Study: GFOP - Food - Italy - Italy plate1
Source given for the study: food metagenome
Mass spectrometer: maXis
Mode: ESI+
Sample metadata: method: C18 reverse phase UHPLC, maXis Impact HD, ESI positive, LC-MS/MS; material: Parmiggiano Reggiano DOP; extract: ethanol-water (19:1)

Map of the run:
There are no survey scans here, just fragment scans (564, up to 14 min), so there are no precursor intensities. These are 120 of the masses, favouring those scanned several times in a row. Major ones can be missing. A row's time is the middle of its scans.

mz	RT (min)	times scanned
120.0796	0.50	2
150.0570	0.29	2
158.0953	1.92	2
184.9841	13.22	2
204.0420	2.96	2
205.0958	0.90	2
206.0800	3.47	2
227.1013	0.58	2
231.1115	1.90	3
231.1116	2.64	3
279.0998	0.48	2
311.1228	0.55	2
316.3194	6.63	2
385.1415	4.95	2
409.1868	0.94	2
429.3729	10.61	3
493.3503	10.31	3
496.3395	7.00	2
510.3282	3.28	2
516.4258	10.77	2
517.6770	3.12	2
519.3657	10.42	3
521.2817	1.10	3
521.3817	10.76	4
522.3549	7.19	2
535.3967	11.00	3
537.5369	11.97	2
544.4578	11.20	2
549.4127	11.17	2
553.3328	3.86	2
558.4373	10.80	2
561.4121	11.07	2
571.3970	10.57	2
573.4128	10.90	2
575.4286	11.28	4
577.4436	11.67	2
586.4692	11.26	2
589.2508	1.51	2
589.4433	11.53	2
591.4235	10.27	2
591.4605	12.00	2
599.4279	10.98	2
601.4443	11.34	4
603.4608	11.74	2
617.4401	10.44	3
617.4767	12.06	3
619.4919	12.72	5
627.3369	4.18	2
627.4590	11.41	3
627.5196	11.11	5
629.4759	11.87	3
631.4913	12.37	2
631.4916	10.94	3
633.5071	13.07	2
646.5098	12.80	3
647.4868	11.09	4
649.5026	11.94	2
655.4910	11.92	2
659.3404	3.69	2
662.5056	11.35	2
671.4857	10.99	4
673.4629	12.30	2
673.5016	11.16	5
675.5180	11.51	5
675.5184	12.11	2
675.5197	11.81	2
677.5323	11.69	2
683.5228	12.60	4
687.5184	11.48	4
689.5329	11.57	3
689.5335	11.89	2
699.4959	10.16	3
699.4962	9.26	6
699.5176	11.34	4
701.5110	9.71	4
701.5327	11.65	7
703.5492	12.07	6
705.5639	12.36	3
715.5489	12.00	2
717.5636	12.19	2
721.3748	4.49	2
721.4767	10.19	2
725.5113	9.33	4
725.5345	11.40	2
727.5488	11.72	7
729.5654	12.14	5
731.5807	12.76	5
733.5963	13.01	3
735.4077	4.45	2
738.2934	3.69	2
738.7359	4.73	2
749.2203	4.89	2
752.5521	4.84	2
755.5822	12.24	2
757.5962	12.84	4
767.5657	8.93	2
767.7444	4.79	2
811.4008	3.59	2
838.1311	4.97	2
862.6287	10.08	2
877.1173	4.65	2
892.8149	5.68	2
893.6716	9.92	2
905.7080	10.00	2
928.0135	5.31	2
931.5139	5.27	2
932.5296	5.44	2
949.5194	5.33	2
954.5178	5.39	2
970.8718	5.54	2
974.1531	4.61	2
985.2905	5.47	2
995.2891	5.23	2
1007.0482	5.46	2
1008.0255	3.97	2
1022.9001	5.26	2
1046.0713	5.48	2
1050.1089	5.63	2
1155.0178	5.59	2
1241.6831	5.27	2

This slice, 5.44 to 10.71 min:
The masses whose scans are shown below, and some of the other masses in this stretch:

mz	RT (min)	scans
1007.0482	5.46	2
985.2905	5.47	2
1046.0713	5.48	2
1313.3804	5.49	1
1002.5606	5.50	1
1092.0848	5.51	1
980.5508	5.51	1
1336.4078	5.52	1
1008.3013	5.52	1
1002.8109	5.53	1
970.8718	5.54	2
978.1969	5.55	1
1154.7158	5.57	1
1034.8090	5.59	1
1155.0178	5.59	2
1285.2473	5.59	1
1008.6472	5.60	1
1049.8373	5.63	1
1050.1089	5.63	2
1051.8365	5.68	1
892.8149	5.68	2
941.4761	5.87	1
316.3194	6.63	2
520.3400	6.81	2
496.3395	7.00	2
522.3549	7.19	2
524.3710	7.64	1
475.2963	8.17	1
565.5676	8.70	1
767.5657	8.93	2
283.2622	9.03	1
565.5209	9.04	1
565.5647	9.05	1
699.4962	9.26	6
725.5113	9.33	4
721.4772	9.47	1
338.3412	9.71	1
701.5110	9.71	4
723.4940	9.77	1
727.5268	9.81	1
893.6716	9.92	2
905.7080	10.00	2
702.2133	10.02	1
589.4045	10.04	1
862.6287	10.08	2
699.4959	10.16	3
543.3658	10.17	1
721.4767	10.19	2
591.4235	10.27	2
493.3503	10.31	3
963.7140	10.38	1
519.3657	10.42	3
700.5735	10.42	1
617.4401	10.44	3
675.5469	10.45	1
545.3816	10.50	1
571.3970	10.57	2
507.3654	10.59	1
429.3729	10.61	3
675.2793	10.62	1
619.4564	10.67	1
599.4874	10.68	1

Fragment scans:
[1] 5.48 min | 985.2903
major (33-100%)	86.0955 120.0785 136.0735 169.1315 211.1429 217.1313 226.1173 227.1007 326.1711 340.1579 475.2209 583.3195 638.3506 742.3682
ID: Low-mass fragments fit 86.0955 C5H12N+. Often a marker: 86.0955 (leucine or isoleucine immonium); isomers are possible. Formula: undetermined. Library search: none.

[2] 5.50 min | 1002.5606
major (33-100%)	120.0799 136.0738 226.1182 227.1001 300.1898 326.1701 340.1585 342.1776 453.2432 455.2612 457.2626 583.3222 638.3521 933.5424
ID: Low-mass fragments fit 120.0799 C8H10N+. Often a marker: 120.0799 (phenylalanine immonium); isomers are possible. Formula: undetermined. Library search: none.

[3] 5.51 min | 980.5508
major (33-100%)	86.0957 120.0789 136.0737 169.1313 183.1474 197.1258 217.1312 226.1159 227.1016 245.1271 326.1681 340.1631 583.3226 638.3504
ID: Low-mass fragments fit 86.0957 C5H12N+. Often a marker: 86.0957 (leucine or isoleucine immonium); isomers are possible. Formula: undetermined. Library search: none.

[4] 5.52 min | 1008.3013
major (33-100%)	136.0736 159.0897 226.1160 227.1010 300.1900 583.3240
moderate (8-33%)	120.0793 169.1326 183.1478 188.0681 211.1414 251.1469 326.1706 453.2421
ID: Formula: undetermined. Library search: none.

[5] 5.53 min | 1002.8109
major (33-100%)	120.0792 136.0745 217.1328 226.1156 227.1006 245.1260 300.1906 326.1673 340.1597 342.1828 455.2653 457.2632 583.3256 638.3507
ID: Formula: undetermined. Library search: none.

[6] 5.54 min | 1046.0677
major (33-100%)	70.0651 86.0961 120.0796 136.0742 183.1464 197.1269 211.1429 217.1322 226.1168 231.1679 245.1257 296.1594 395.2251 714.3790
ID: Low-mass fragments fit 86.0961 C5H12N+, 70.0651 C4H8N+. Often a marker: 86.0961 (leucine or isoleucine immonium), 70.0651 (proline immonium); isomers are possible. Formula: undetermined. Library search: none.

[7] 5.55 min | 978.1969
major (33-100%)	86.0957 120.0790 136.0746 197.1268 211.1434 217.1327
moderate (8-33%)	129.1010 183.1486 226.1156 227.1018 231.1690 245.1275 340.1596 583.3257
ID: Low-mass fragments fit 86.0957 C5H12N+. Often a marker: 86.0957 (leucine or isoleucine immonium); isomers are possible. Formula: undetermined. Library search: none.

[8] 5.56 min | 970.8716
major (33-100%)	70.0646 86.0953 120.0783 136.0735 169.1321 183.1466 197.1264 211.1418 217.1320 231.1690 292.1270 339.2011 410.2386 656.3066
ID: Low-mass fragments fit 86.0953 C5H12N+, 70.0646 C4H8N+. Often a marker: 86.0953 (leucine or isoleucine immonium), 70.0646 (proline immonium); isomers are possible. Formula: undetermined. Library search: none.

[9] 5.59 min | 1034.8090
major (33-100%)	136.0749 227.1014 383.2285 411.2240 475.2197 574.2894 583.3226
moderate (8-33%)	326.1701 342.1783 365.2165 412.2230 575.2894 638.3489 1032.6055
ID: Formula: undetermined. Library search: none.

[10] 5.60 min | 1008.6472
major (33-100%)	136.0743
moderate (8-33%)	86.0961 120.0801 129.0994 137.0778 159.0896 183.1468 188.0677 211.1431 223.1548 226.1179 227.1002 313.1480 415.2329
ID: Low-mass fragments fit 120.0801 C8H10N+, 86.0961 C5H12N+. Often a marker: 120.0801 (phenylalanine immonium), 86.0961 (leucine or isoleucine immonium); isomers are possible. Formula: undetermined. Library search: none.

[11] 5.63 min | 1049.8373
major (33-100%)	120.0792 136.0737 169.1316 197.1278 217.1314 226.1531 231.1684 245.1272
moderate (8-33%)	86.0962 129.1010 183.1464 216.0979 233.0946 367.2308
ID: Low-mass fragments fit 86.0962 C5H12N+. Often a marker: 86.0962 (leucine or isoleucine immonium); isomers are possible. Formula: undetermined. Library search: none.

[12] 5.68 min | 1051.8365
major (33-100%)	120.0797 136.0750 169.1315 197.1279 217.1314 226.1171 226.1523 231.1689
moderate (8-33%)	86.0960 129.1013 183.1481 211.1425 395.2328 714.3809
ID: Low-mass fragments fit 120.0797 C8H10N+, 86.0960 C5H12N+. Often a marker: 120.0797 (phenylalanine immonium), 86.0960 (leucine or isoleucine immonium); isomers are possible. Formula: undetermined. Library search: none.

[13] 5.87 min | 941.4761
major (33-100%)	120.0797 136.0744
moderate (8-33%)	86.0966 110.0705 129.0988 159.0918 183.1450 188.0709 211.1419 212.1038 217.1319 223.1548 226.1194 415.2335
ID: Low-mass fragments fit 120.0797 C8H10N+, 86.0966 C5H12N+. Often a marker: 120.0797 (phenylalanine immonium); isomers are possible. Formula: undetermined. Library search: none.

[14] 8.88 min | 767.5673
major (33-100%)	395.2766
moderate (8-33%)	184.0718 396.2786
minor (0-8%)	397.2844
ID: Best ion formula, uncertain: C42H80NaO10+.

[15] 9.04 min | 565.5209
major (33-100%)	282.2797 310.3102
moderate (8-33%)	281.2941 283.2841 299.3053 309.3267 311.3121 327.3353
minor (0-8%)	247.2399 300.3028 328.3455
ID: Best ion formula, uncertain: C36H69O4+. This scan alone may not settle the call. Much of the strong signal is not assigned to this ion.

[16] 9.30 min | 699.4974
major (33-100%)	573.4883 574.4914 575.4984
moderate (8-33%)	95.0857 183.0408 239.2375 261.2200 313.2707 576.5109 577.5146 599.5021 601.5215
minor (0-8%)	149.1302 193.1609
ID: Fragment formulas: 575.4984 C37H67O4+, 573.4883 C37H65O4+. CCC=CCC=CCC=CCCCCCCCC(=O)OC(COC(=O)CCCCCCCCCCCCCCC)COP(=O)(O)OCC or a close isomer (C39H71O8P, [M+H]+). Class: Glycerophospholipids.
Possible structures for C39H71O8P [M+H]+ (probability):
- CCC=CCC=CCC=CCCCCCCCC(=O)OC(COC(=O)CCCCCCCCCCCCCCC)COP(=O)(O)OCC, p=0.32
- none of these, p=0.68

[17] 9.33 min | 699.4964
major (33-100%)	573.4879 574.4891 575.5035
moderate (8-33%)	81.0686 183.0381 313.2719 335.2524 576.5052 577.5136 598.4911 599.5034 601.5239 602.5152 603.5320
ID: Fragments: 575.5035 C37H67O4+, 573.4879 C37H65O4+, 313.2719 C19H37O3+. CCC=CCC=CCC=CCCCCCCCC(=O)OC(COC(=O)CCCCCCCCCCCCCCC)COP(=O)(O)OCC or a close isomer (C39H71O8P, [M+H]+). Class: Glycerophospholipids.
Possible structures for C39H71O8P [M+H]+ (probability):
- CCC=CCC=CCC=CCCCCCCCC(=O)OC(COC(=O)CCCCCCCCCCCCCCC)COP(=O)(O)OCC, p=0.32
- none of these, p=0.68

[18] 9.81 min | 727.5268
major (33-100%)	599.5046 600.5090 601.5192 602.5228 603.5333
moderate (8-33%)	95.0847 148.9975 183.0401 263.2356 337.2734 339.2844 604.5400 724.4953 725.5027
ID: Peaks explained: 603.5333 C39H71O4+, 601.5192 C39H69O4+, 263.2356 C18H31O+, 148.9975 C4H6O4P+. [M+H]+ of C41H75O8P; a weak lead is CCCCCC=CCC=CCCCCCCCC(=O)OC(COC(=O)CCCCCCCC=CCCCCCCCC)COP(=O)(O)OCC or something close to it.

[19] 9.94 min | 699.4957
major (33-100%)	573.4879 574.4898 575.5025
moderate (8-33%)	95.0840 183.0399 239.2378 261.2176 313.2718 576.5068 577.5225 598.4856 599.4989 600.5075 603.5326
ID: Peaks explained: 603.5326 C39H71O4+, 575.5025 C37H67O4+, 573.4879 C37H65O4+, 313.2718 C19H37O3+. Likely CCC=CCC=CCC=CCCCCCCCC(=O)OC(COC(=O)CCCCCCCCCCCCCCC)COP(=O)(O)OCC or a close isomer (C39H71O8P, [M+H]+). Class: Glycerophospholipids.
Possible structures for C39H71O8P [M+H]+ (probability):
- CCC=CCC=CCC=CCCCCCCCC(=O)OC(COC(=O)CCCCCCCCCCCCCCC)COP(=O)(O)OCC, p=0.32
- none of these, p=0.68

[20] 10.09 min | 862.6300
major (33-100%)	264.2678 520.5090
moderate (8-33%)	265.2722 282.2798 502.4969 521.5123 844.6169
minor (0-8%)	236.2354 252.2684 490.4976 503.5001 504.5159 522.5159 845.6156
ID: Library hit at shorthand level: Hex2Cer 18:1;O2/16:0 | C46H87NO13 | [M+H]+. Double-bond positions are not determined. Belongs to dihexosylceramide.

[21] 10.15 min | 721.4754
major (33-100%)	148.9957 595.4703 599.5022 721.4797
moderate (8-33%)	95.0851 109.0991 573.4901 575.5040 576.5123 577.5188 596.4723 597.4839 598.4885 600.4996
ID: This mass peaks at the same time as that of scan 19, and the two masses fit one molecule, C39H71O8P, as [M+H]+ there and [M+Na]+ here. Assigned product ions: 597.4839 C37H66NaO4+, 575.5040 C37H67O4+, 148.9957 C2H7NaO4P+. CCC=CCC=CCC=CCCCCCCCC(=O)OC(COC(=O)CCCCCCCCCCCCCCC)COP(=O)(O)OCC or a close isomer (C39H71O8P, [M+Na]+). Class: Glycerophospholipids.
Possible structures for C39H71O8P [M+Na]+ (probability):
- CCC=CCC=CCC=CCCCCCCCC(=O)OC(COC(=O)CCCCCCCCCCCCCCC)COP(=O)(O)OCC, p=0.31
- CCCC=CCC=CCCCCCCCC(=O)OC(COC(=O)CCCCCCCC=CCCCCCCCC)COP(=O)(O)OCC, p=0.04
- CCC=CCC=CCC=CCCCCCCCCCC(=O)OC(COC(=O)CCCCCCCCCCCCC)COP(=O)(O)OCC, p=0.03
- none of these, p=0.62

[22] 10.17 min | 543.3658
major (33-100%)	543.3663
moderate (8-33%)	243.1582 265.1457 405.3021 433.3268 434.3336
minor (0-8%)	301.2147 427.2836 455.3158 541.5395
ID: Best ion formula, uncertain: C31H52NaO6+.

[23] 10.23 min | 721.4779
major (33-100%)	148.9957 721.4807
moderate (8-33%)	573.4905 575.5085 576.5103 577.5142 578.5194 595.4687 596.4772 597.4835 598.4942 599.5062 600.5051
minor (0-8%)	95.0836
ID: This mass peaks at the same time as that of scan 19, and together they fit one molecule, C39H71O8P, as [M+H]+ there and [M+Na]+ here. Fragment formulas: 597.4835 C37H66NaO4+, 148.9957 C2H7NaO4P+. Likely CCC=CCC=CCC=CCCCCCCCC(=O)OC(COC(=O)CCCCCCCCCCCCCCC)COP(=O)(O)OCC or a close isomer (C39H71O8P, [M+Na]+). Class: Glycerophospholipids.
Possible structures for C39H71O8P [M+Na]+ (probability):
- CCC=CCC=CCC=CCCCCCCCC(=O)OC(COC(=O)CCCCCCCCCCCCCCC)COP(=O)(O)OCC, p=0.30
- CCCC=CCC=CCCCCCCCC(=O)OC(COC(=O)CCCCCCCC=CCCCCCCCC)COP(=O)(O)OCC, p=0.04
- CCC=CCC=CCC=CCCCCCCCCCC(=O)OC(COC(=O)CCCCCCCCCCCCC)COP(=O)(O)OCC, p=0.03
- none of these, p=0.63

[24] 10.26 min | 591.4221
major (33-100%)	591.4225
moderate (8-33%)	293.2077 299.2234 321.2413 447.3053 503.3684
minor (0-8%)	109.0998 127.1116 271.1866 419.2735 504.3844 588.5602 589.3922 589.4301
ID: Assigned product ions: 447.3053 C25H44NaO5+, 321.2413 C20H33O3+. Ion C33H60NaO7+, likely [M+Na]+ of C33H60O7; structure open.

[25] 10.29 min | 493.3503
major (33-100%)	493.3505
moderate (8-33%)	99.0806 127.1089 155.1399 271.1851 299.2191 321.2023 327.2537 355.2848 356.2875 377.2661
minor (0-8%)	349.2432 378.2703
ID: Ion C27H50NaO6+, likely [M+Na]+ of C27H50O6; structure open. Class: Glycerolipids.

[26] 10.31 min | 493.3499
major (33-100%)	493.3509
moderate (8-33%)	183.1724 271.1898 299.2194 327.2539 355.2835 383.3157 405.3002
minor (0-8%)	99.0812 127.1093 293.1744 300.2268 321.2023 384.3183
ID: Peaks explained: 355.2835 C21H39O4+, 271.1898 C15H27O4+. Ion C27H50NaO6+, likely [M+Na]+ of C27H50O6; structure open. Class: Glycerolipids.

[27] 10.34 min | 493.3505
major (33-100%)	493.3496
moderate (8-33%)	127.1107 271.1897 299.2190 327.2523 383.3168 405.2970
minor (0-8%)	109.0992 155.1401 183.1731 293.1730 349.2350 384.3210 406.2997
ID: The ion is C27H50NaO6+. Class: Glycerolipids.

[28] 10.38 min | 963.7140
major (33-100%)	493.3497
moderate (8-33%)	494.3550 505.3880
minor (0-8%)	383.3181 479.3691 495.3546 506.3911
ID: Elutes with scan 25, and together they fit one molecule, C27H50O6, as [M+Na]+ there and [2M+Na]+ here. That would make the ion C54H100NaO12+.

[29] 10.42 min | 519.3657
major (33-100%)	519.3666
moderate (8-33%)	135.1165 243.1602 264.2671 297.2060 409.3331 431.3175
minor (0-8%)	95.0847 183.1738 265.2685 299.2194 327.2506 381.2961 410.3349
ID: Assigned product ions: 297.2060 C17H29O4+, 183.1738 C12H23O+, 135.1165 C10H15+. The ion is C29H52NaO6+.

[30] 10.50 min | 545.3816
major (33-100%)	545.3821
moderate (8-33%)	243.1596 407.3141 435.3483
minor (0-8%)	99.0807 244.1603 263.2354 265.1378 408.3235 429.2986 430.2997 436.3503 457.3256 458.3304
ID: Low-mass fragments fit 99.0807 C6H11O+. Formula: undetermined. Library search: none.

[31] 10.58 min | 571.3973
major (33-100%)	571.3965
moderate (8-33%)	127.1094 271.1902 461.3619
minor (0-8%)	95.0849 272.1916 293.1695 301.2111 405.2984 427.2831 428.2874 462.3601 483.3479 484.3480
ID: Peaks explained: 461.3619 C29H49O4+, 405.2984 C25H41O4+, 293.1695 C15H26NaO4+, 271.1902 C15H27O4+, 127.1094 C8H15O+, 95.0849 C7H11+. Best ion formula, uncertain: C33H56NaO6+.

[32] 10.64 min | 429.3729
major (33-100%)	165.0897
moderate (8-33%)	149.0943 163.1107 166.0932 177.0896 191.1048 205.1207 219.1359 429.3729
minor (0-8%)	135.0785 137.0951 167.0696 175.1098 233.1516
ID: The ion is C29H49O2+. Class: Prenol lipids.
Possible structures (probability):
- Cc1c(C)c2c(c(C)c1O)C=CC(C)(CCCC(C)CCCC(C)CCCC(C)C)O2 as [M+H]+, p=0.12
- Tocopherylquinone, CC1=C(C)C(=O)C(CCC(C)(O)CCCC(C)CCCC(C)CCCC(C)C)=C(C)C1=O as [M+H-H2O]+, p=0.09
- Cc1c(C)c2c(c(C)c1O)CCC(C)(CCCC(C)CCCC(C)CCCC(C)(C)O)O2 as [M+H-H2O]+, p=0.04
- 13-hydroxy-alpha-tocopherol, Cc1c(C)c2c(c(C)c1O)CCC(C)(CCCC(C)CCCC(C)CCCC(C)CO)O2 as [M+H-H2O]+, p=0.03
- none of these, p=0.72

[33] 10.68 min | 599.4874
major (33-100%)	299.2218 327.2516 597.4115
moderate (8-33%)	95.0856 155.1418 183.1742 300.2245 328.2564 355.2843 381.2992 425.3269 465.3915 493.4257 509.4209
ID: Low-mass fragments fit 95.0856 C7H11+. Formula: undetermined. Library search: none.

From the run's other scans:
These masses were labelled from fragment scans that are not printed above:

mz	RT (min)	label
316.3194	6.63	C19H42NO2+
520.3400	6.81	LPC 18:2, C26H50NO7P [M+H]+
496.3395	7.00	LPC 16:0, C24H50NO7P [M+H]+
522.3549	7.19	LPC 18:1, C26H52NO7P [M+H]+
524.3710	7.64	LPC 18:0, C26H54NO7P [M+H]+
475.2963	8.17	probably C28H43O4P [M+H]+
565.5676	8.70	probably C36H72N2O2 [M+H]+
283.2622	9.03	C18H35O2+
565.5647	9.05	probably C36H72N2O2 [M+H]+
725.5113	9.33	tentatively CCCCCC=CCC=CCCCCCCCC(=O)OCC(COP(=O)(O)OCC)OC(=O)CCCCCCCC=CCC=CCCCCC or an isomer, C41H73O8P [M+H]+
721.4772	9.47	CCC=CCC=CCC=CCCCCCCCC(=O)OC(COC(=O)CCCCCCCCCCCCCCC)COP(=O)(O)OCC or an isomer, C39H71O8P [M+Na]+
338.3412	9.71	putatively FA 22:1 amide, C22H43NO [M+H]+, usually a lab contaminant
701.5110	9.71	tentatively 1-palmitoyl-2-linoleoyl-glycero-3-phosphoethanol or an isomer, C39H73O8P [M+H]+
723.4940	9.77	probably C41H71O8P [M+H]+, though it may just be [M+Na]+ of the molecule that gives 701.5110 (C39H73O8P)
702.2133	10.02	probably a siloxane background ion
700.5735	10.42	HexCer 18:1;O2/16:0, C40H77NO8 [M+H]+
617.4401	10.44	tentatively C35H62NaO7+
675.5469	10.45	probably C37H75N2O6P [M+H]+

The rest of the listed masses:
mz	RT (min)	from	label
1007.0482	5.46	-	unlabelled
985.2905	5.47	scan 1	unlabelled
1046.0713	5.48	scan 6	unlabelled
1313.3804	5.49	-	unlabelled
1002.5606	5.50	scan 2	unlabelled
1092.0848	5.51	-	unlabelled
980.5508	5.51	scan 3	unlabelled
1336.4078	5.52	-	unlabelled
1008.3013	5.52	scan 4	unlabelled
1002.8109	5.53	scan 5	unlabelled
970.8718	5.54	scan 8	unlabelled
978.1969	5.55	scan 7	unlabelled
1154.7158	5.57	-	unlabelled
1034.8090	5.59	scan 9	unlabelled
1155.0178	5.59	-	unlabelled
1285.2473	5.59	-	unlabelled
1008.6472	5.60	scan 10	unlabelled
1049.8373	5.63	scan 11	unlabelled
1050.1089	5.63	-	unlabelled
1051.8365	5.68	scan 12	unlabelled
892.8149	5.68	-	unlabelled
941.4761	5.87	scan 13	unlabelled
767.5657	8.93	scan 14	tentatively C42H80NaO10+
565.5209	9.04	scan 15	tentatively C36H69O4+ (the spectrum may be mixed)
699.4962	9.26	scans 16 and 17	CCC=CCC=CCC=CCCCCCCCC(=O)OC(COC(=O)CCCCCCCCCCCCCCC)COP(=O)(O)OCC or an isomer, C39H71O8P [M+H]+
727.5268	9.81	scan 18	tentatively CCCCCC=CCC=CCCCCCCCC(=O)OC(COC(=O)CCCCCCCC=CCCCCCCCC)COP(=O)(O)OCC or an isomer, C41H75O8P [M+H]+
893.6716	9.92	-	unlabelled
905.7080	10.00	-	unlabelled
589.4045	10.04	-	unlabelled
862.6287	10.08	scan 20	putatively Hex2Cer 18:1;O2/16:0, C46H87NO13 [M+H]+
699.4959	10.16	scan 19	likely CCC=CCC=CCC=CCCCCCCCC(=O)OC(COC(=O)CCCCCCCCCCCCCCC)COP(=O)(O)OCC or an isomer, C39H71O8P [M+H]+
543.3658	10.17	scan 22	tentatively C31H52NaO6+
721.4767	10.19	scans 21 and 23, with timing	probably [M+Na]+ of the molecule that gives 699.4959 (C39H71O8P)
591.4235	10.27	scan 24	probably C33H60O7 [M+Na]+
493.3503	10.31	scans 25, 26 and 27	probably C27H50O6 [M+Na]+
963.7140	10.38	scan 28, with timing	probably [2M+Na]+ of the molecule that gives 493.3503 (C27H50O6)
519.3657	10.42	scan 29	probably C29H52NaO6+
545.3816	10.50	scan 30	unlabelled
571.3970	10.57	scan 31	tentatively C33H56NaO6+
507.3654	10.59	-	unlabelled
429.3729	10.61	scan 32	C29H49O2+
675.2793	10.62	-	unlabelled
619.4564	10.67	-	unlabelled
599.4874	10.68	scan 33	unlabelled

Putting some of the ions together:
- At 10.16 min, 2 masses probably come from one molecule, likely CCC=CCC=CCC=CCCCCCCCC(=O)OC(COC(=O)CCCCCCCCCCCCCCC)COP(=O)(O)OCC or an isomer (C39H71O8P): 699.4959 [M+H]+ and 721.4767 [M+Na]+.
- At 10.31 min, 2 masses probably come from one molecule, C27H50O6: 493.3503 [M+Na]+ and 963.7140 [2M+Na]+.